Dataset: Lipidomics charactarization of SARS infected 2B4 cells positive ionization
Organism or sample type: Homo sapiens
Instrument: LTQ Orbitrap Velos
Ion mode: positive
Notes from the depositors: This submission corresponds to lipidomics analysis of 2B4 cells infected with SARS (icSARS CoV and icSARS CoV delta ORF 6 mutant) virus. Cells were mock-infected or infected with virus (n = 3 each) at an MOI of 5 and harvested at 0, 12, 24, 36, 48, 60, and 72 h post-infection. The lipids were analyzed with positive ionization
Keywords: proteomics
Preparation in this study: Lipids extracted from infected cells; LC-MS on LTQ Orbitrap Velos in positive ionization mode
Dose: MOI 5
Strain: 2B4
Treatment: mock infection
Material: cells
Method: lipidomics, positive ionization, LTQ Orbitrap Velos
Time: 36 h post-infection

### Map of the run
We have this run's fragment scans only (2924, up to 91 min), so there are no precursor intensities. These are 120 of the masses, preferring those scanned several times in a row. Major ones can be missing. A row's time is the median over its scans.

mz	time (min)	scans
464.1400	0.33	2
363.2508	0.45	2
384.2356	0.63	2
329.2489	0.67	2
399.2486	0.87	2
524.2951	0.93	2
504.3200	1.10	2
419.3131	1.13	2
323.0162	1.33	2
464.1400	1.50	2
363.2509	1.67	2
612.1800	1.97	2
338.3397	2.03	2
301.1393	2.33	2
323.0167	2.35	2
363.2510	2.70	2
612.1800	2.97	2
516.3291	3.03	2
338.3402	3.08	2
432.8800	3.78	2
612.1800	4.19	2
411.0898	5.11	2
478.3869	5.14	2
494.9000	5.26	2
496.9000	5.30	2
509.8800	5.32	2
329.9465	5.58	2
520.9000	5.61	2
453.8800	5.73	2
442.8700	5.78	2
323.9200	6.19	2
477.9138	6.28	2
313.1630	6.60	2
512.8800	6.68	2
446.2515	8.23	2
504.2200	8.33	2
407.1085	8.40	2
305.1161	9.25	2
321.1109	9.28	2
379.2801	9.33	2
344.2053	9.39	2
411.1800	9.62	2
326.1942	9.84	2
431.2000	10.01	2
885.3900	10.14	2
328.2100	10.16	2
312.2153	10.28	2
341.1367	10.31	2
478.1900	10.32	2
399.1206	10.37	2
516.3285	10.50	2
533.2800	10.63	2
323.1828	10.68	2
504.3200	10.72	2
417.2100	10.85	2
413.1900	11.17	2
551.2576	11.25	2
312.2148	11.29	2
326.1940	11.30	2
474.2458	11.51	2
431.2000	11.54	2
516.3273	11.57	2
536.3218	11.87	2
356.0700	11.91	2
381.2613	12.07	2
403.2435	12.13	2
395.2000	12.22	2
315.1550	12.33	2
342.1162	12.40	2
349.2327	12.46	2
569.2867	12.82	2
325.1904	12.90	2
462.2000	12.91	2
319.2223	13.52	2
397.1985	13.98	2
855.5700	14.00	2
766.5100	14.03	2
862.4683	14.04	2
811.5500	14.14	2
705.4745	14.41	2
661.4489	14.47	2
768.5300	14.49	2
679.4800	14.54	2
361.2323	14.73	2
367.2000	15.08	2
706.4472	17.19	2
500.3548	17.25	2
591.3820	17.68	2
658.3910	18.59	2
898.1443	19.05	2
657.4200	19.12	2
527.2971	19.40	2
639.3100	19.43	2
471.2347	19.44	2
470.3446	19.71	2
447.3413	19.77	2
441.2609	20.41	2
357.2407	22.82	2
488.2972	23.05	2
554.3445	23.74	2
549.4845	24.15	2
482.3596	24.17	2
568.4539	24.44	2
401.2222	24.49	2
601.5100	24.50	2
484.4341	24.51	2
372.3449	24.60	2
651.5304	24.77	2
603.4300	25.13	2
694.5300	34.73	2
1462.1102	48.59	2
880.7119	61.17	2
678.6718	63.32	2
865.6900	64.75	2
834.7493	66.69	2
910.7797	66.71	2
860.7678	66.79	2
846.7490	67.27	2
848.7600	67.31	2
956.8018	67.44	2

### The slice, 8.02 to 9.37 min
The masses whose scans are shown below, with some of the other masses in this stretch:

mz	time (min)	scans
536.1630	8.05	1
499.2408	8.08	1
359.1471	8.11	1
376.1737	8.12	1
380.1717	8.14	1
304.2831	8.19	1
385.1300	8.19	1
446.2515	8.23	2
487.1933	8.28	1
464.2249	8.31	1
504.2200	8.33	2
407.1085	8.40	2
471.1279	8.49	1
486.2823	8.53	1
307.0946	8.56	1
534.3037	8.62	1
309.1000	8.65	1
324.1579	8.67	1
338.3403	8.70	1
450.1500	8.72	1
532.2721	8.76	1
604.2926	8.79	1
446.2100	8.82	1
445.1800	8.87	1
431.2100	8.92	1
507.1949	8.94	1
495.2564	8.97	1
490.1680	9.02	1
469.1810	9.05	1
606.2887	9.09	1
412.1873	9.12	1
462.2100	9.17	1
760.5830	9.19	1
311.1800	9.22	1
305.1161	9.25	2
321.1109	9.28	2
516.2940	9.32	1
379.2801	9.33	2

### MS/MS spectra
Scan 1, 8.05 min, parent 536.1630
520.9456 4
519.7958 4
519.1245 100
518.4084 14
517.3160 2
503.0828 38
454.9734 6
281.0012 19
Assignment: Likely siloxane background ion. This scan alone may not settle the call. (p = 0.93)

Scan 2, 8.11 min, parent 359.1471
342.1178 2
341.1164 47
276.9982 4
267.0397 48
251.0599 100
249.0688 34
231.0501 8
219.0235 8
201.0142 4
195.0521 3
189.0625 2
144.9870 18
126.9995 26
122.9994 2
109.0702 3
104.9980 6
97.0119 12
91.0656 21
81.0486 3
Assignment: Ion formula probably C20H23O6+. This scan alone may not settle the call. Much of the strong signal is not assigned to this ion.

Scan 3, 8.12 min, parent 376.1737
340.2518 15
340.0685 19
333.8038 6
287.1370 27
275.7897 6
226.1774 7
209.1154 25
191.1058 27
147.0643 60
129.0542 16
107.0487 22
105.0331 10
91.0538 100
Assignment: C20H26NO6+; most likely C20H22O6 as [M+NH4]+. No structure assigned. (p = 0.83).
Ranked candidates for C20H22O6 [M+NH4]+:
  OCC(O)C1OC(c2ccccc2)OC2COC(c3ccccc3)OC21 0.13
  OC1COC(c2ccccc2)OC1C(O)C1COC(c2ccccc2)O1 0.08
  OCC1OC(c2ccccc2)OC2C(CO)OC(c3ccccc3)OC12 0.08
  OC(C1COC(c2ccccc2)O1)C(O)C1COC(c2ccccc2)O1 0.07
  OC1COC(c2ccccc2)OC(C2COC(c3ccccc3)O2)C1O 0.05
  none of these 0.59
Assigned peaks:
  91.0538 C7H7+
  105.0331 C7H5O+
  107.0487 C7H7O+
  129.0542 C6H9O3+
  147.0643 C6H11O4+
  191.1058 C12H15O2+
  209.1154 C12H17O3+

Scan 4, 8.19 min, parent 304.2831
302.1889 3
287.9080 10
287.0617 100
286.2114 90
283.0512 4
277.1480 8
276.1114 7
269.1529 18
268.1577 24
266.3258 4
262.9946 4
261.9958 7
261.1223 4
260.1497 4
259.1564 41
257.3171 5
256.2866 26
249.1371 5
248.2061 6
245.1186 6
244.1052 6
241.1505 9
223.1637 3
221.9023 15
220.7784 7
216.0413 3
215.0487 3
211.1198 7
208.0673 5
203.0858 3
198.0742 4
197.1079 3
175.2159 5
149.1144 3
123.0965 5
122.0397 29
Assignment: Composition C17H38NO3+; not identified further. This scan alone may not settle the call. Much of the strong signal is not assigned to this ion.

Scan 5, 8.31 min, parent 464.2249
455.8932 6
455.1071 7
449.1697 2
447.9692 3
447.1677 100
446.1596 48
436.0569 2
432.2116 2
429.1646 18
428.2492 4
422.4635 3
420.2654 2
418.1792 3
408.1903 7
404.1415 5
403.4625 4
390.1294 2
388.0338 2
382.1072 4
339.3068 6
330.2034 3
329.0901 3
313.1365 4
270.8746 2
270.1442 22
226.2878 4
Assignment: Ion formula probably C24H34NO8+. This scan alone may not settle the call. Much of the strong signal is not assigned to this ion.

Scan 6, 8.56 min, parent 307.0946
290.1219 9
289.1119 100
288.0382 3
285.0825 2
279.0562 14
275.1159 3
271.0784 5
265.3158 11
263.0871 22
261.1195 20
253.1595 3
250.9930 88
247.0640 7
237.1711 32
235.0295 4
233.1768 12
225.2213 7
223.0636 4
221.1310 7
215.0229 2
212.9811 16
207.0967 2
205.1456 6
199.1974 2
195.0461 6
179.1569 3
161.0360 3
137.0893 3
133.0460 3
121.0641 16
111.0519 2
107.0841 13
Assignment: Ion formula probably C19H15O4+. This scan alone may not settle the call. Much of the strong signal is not assigned to this ion.

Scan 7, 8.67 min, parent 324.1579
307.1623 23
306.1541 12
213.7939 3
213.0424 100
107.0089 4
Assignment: Ion formula probably C20H22NO3+. This scan alone may not settle the call. (p = 0.78).
Assigned peaks:
  213.0424 C12H7NO3+•

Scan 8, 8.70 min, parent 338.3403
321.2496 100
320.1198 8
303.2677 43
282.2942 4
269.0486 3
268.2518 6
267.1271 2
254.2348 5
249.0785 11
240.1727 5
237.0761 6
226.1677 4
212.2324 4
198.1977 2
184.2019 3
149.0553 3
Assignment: Ion formula probably C22H44NO+. This scan alone may not settle the call. Much of the strong signal is not assigned to this ion.

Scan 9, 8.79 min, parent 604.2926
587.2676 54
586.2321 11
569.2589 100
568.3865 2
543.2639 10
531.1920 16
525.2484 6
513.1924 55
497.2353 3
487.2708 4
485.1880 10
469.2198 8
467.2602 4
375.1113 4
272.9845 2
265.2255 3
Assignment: Neutral losses: NH3 to 587.2676, H2O + NH3 to 569.2589. Formula: undetermined. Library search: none.

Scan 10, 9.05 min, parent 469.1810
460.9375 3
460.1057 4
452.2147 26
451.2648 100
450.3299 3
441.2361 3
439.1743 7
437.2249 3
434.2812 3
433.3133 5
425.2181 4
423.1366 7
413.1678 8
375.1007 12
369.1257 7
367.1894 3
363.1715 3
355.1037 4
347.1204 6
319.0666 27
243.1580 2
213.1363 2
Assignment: Ion formula probably C24H30NaO8+. This scan alone may not settle the call. Much of the strong signal is not assigned to this ion.

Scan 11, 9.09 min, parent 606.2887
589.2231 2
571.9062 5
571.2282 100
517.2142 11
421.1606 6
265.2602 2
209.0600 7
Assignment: Ion formula probably C31H44NO11+. This scan alone may not settle the call. Much of the strong signal is not assigned to this ion.

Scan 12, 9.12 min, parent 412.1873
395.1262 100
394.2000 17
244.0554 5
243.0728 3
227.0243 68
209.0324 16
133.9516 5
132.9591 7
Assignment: Ion formula probably C21H31ClNO5+. This scan alone may not settle the call. Much of the strong signal is not assigned to this ion.

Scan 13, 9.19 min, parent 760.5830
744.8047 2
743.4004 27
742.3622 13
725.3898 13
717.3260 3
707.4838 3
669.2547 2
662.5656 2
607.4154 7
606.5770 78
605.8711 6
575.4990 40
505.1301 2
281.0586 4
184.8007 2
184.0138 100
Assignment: Ion formula probably C42H83NO8P+. (p = 0.69).
Assigned peaks:
  184.0138 C7H7NO3P+
  575.4990 C37H67O4+
  606.5770 C39H76NO3+

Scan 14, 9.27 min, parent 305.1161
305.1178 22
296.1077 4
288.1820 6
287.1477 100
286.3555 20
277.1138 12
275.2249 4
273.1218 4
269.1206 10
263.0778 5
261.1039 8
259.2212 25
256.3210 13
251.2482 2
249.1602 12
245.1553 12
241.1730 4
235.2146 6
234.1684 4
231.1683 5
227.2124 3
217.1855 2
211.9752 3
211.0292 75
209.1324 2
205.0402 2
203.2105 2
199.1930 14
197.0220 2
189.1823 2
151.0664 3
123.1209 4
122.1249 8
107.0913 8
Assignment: Composition C20H17O3+; not identified further. This scan alone may not settle the call. Much of the strong signal is not assigned to this ion.

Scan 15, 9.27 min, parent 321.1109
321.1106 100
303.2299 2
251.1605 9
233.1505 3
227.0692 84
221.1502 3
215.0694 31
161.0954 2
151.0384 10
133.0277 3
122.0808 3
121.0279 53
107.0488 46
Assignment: C20H17O4+; most likely C20H16O4 as [M+H]+. No structure assigned. (p = 0.89).
Assigned peaks:
  107.0488 C7H7O+
  121.0279 C7H5O2+
  151.0384 C8H7O3+
  215.0694 C13H11O3+
  227.0692 C14H11O3+ (loss of C6H6O)
  321.1106 C20H17O4+ precursor

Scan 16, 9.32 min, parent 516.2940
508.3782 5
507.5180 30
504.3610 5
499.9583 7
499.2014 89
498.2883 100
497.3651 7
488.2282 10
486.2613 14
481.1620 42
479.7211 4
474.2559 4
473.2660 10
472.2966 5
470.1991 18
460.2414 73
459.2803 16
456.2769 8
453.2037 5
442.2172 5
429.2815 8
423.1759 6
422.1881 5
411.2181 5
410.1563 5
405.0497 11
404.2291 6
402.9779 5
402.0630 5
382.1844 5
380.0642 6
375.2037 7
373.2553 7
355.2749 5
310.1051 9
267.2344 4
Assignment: Ion formula probably C26H46NO7S+. Much of the strong signal is not assigned to this ion.

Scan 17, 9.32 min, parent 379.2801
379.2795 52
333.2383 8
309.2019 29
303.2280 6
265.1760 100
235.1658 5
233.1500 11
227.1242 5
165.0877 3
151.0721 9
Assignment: Ranked ion formulas (unconfirmed): C21H40NaO4+, score 0.13. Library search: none.

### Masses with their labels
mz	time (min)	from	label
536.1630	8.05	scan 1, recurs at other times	probably a siloxane background ion (perhaps background, or a peak's tail)
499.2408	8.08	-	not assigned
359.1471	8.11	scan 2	tentatively C20H23O6+ (the spectrum may be mixed)
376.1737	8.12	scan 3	probably C20H22O6 [M+NH4]+
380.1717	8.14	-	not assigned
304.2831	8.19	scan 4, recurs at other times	probably C17H38NO3+ (the spectrum may be mixed) (perhaps background, or a peak's tail)
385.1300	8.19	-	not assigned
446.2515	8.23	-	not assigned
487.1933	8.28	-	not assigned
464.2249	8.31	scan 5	tentatively C24H34NO8+ (the spectrum may be mixed)
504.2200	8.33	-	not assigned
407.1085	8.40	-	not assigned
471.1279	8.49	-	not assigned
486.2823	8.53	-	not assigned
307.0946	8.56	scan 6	tentatively C19H15O4+ (the spectrum may be mixed)
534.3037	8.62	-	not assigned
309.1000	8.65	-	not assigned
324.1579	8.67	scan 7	tentatively C20H22NO3+
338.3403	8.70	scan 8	tentatively C22H44NO+ (the spectrum may be mixed)
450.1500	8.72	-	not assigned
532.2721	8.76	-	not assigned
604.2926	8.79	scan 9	not assigned
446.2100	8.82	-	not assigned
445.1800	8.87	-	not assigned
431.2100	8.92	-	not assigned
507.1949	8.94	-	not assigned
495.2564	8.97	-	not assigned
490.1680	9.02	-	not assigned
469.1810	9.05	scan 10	tentatively C24H30NaO8+ (the spectrum may be mixed)
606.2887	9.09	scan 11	tentatively C31H44NO11+ (the spectrum may be mixed)
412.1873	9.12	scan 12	tentatively C21H31ClNO5+ (the spectrum may be mixed)
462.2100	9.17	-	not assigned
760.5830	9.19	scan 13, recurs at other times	tentatively C42H83NO8P+ (perhaps background, or a peak's tail)
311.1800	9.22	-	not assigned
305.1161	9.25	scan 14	probably C20H17O3+ (the spectrum may be mixed)
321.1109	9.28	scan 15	probably C20H16O4 [M+H]+
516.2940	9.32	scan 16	tentatively C26H46NO7S+ (the spectrum may be mixed)
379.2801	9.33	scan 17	not assigned